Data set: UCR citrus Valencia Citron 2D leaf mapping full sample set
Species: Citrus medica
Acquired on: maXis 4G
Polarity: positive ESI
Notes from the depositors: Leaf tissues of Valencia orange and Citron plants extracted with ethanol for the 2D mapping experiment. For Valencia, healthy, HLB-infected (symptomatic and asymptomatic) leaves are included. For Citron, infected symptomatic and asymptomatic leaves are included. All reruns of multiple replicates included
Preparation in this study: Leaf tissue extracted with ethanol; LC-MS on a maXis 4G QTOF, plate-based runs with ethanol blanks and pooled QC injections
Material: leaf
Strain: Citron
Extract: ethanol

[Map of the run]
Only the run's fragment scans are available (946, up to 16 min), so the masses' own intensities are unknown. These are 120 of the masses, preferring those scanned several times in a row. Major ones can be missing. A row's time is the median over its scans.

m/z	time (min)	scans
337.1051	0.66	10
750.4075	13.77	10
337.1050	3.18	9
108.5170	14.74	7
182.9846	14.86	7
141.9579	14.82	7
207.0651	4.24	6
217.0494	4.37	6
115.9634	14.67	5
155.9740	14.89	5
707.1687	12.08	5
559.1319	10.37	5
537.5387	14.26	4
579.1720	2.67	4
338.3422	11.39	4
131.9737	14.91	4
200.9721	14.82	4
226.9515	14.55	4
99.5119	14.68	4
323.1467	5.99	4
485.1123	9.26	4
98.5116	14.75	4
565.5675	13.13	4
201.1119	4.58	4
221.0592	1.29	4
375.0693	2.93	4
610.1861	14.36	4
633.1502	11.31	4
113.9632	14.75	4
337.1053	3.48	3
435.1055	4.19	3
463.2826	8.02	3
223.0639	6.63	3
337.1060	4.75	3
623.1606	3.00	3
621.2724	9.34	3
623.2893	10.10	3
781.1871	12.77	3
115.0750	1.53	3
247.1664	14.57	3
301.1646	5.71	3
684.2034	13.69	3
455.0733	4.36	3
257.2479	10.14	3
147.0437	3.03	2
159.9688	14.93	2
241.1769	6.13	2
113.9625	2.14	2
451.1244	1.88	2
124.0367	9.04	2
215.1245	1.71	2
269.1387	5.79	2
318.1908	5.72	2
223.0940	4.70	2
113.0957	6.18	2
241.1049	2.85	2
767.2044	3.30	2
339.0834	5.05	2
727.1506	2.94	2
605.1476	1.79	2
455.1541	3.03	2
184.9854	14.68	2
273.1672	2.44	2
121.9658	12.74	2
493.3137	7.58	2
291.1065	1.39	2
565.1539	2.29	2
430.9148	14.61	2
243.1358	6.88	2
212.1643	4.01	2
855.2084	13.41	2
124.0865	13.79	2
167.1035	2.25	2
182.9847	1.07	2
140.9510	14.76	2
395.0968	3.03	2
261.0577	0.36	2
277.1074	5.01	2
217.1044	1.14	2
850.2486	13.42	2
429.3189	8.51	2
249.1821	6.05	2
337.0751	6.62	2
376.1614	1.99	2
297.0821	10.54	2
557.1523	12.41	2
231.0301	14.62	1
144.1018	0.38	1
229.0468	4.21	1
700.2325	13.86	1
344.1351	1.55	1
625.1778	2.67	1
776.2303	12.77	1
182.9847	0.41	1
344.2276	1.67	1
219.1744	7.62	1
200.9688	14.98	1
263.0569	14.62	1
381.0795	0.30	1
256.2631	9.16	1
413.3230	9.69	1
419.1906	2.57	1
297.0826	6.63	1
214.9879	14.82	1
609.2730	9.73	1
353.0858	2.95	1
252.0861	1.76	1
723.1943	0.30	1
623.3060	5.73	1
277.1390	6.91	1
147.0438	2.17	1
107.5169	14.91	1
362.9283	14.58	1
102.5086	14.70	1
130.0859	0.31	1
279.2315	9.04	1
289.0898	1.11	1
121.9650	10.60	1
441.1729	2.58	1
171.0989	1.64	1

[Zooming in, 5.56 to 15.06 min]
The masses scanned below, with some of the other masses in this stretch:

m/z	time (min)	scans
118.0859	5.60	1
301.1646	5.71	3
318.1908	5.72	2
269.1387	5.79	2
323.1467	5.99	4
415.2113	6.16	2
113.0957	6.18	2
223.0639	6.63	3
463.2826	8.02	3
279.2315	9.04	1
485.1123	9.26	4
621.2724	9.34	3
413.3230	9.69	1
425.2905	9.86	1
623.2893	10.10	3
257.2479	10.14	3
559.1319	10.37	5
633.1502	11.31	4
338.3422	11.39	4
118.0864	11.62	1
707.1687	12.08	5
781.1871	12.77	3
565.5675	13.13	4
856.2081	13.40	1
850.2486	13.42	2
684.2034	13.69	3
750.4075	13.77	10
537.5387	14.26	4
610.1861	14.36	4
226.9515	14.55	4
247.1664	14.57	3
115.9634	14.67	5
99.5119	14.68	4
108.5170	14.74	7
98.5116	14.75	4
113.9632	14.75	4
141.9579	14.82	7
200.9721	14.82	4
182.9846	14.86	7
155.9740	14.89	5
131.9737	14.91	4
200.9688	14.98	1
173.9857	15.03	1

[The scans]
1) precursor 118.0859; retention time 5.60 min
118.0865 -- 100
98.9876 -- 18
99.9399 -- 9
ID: Composition C5H12NO2+; not identified further. This scan alone may not settle the call.

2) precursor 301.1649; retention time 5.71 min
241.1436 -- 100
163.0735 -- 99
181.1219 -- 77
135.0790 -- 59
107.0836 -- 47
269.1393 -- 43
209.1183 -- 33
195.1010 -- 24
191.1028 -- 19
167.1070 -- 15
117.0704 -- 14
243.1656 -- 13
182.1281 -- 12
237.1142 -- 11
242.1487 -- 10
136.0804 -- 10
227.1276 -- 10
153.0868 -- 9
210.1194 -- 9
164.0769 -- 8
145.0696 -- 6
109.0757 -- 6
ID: C15H25O6+; most likely C15H24O6 as [M+H]+. No structure assigned. Confidence 0.96.
Fragment ions:
117.0704 C9H9+
135.0790 C9H11O+
163.0735 C10H11O2+
167.1070 C10H15O2+
181.1219 C11H17O2+
195.1010 C11H15O3+
209.1183 C12H17O3+ (C3H8O3 lost)
227.1276 C12H19O4+ (C3H6O2 lost)
241.1436 C13H21O4+ (C2H4O2 lost)
269.1393 C14H21O5+ (CH4O lost)

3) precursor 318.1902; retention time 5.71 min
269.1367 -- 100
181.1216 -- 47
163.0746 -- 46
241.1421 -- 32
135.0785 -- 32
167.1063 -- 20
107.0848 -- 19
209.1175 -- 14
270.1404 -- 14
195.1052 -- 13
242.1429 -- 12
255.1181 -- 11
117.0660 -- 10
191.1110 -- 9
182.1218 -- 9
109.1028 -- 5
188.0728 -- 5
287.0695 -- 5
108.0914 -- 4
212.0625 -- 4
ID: Appears at about the same time as scan 2, and together they fit one molecule, C15H24O6, as [M+H]+ there and [M+NH4]+ here. That would make the ion C15H28NO6+.
Fragment ions:
107.0848 C8H11+
163.0746 C10H11O2+
167.1063 C10H15O2+
181.1216 C11H17O2+
209.1175 C12H17O3+
241.1421 C13H21O4+ (C2H7NO2 lost)
269.1367 C14H21O5+

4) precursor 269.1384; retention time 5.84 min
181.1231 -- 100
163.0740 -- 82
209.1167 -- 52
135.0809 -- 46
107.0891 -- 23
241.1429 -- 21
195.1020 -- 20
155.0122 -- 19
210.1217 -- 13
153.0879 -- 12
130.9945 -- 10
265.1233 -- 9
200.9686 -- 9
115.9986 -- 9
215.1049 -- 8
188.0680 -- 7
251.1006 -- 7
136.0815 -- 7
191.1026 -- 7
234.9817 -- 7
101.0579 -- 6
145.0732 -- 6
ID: Composition C14H21O5+; not identified further. Confidence 1.00.
Fragment ions:
135.0809 C9H11O+
163.0740 C10H11O2+
181.1231 C11H17O2+ (C3H4O3 lost)
195.1020 C11H15O3+ (C3H6O2 lost)
209.1167 C12H17O3+ (C2H4O2 lost)
215.1049 C14H15O2+ (3 H2O lost)
241.1429 C13H21O4+ (CO lost)

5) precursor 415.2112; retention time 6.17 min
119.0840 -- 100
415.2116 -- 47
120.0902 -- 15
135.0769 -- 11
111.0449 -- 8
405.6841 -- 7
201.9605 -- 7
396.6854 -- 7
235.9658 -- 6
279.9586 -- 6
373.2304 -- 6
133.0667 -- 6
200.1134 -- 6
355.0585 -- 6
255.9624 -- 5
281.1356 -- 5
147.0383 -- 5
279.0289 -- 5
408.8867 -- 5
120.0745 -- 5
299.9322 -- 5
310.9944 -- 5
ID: C24H31O6+; most likely C24H30O6 as [M+H]+. No structure assigned. Confidence 0.80.
Fragment ions:
111.0449 C6H7O2+
119.0840 C9H11+
281.1356 C15H21O5+
415.2116 C24H31O6+ (precursor)

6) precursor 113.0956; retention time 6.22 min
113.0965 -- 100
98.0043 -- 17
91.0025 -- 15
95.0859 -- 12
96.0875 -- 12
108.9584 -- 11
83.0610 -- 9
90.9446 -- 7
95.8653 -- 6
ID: C7H13O+; most likely C7H12O as [M+H]+. No structure assigned.

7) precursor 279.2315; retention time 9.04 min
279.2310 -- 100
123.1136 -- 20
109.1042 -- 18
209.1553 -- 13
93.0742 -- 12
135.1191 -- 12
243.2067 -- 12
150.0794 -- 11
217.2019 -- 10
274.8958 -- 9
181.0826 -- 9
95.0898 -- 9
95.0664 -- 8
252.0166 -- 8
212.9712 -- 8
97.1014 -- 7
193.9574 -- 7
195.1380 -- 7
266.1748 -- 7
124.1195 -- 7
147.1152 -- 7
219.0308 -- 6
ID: Composition C18H31O2+; not identified further. This scan alone may not settle the call.

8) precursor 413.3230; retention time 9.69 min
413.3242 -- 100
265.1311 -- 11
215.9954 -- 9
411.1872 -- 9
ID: Composition C22H46NaO5+; not identified further. Another ion of the same compound would help confirm this.

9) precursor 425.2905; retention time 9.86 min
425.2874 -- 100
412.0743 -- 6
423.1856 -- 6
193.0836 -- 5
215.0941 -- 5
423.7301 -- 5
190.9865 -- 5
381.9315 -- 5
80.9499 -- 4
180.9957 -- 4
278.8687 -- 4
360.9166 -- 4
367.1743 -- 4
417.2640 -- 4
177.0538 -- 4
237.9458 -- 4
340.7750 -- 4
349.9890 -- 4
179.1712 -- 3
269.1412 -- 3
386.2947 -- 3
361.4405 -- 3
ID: Tentative composition C22H42NaO6+. Another ion of the same compound would help confirm this.

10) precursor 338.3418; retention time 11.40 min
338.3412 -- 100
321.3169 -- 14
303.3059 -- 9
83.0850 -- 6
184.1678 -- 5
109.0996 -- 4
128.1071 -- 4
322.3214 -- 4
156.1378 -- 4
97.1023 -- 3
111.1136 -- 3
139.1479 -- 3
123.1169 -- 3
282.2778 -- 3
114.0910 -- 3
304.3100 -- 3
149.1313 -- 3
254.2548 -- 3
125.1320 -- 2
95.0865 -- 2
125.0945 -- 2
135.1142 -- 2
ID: C22H44NO+; most likely C22H43NO as [M+H]+. No structure assigned. Confidence 0.96. Class: Fatty Acyls.
Fragment ions:
83.0850 C6H11+
95.0865 C7H11+
109.0996 C8H13+
114.0910 C6H12NO+
123.1169 C9H15+
125.0945 C8H13O+
125.1320 C9H17+
128.1071 C7H14NO+
139.1479 C10H19+
149.1313 C11H17+
156.1378 C9H18NO+
184.1678 C11H22NO+
282.2778 C18H36NO+ (C4H8 lost)
303.3059 C22H39+ (H2O + NH3 lost)
321.3169 C22H41O+ (NH3 lost)
338.3412 C22H44NO+ (precursor)

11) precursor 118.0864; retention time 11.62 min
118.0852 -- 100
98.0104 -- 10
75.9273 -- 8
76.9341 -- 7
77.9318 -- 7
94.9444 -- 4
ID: Composition C5H12NO2+; not identified further.

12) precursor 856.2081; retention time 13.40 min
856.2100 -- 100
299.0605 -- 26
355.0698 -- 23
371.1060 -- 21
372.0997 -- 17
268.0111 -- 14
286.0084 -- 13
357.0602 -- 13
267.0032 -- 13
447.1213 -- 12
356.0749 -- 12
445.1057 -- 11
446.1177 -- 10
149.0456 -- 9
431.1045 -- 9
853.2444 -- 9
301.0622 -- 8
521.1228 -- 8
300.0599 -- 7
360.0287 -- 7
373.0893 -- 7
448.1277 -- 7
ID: Tentative composition C42H40NaO18+. The selected precursor is its M+1 isotope peak. Confidence 0.51.

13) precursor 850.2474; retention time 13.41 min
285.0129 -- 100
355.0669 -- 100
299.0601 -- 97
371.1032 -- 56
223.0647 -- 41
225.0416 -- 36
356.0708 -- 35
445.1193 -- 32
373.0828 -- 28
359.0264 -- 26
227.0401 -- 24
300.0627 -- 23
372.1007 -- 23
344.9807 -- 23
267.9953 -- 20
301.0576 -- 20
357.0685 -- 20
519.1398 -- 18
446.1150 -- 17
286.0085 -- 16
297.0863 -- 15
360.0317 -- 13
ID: Reads as siloxane background ion. Confidence 0.95.

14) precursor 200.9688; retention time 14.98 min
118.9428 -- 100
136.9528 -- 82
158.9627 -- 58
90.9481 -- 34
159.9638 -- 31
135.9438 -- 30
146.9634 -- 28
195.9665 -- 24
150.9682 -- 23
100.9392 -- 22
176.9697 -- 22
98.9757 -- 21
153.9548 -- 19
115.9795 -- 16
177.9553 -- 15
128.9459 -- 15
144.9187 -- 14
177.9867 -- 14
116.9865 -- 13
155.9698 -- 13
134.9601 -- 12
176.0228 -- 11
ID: Reads as inorganic or metal-containing ion. This scan alone may not settle the call. Confidence 0.73.

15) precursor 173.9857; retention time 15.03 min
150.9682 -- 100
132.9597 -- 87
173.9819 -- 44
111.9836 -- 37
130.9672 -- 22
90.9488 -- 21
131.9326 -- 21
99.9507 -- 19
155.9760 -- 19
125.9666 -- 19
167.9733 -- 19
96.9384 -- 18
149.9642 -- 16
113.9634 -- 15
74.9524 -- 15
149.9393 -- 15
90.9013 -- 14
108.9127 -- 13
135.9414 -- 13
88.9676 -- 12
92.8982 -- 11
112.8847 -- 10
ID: Reads as inorganic or metal-containing ion. This scan alone may not settle the call. Confidence 0.76.

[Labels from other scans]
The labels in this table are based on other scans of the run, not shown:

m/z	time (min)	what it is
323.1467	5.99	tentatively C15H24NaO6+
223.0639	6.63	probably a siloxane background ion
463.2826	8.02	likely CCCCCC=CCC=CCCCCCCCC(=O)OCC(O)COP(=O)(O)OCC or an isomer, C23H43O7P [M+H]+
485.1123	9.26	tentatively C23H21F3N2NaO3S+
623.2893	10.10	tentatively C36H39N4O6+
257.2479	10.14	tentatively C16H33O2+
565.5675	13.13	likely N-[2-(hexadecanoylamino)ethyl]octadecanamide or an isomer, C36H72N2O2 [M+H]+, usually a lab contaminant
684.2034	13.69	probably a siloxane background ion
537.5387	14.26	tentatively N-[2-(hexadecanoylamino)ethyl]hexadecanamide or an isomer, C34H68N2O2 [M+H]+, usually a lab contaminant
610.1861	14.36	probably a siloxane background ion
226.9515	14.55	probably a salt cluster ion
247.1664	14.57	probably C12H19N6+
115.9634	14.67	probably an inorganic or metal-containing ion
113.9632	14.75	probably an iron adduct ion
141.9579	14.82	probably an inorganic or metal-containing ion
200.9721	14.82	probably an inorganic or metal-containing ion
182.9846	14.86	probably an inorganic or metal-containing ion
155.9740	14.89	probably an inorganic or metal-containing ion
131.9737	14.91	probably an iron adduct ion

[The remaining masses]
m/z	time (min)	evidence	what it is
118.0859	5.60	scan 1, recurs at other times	probably C5H12NO2+ (perhaps background, or a peak's tail)
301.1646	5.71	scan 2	probably C15H24O6 [M+H]+
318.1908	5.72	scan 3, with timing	probably [M+NH4]+ of the molecule that gives 301.1646 (C15H24O6)
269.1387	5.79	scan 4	C14H21O5+
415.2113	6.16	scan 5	probably C24H30O6 [M+H]+
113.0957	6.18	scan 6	probably C7H12O [M+H]+
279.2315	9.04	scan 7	probably C18H31O2+
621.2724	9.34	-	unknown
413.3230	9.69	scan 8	probably C22H46NaO5+
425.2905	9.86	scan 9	tentatively C22H42NaO6+
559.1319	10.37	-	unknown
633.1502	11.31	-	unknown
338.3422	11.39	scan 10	probably C22H43NO [M+H]+
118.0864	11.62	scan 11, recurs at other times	probably C5H12NO2+ (perhaps background, or a peak's tail)
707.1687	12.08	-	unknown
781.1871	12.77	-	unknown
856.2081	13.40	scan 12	perhaps an isotope peak of C42H40NaO18+
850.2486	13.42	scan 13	probably a siloxane background ion
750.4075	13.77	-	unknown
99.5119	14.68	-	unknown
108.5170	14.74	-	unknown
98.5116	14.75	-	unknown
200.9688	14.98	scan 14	probably an inorganic or metal-containing ion
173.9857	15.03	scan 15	probably an inorganic or metal-containing ion

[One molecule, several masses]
- At 5.71 min, 2 masses probably come from one molecule, C15H24O6: 301.1646 [M+H]+ and 318.1908 [M+NH4]+.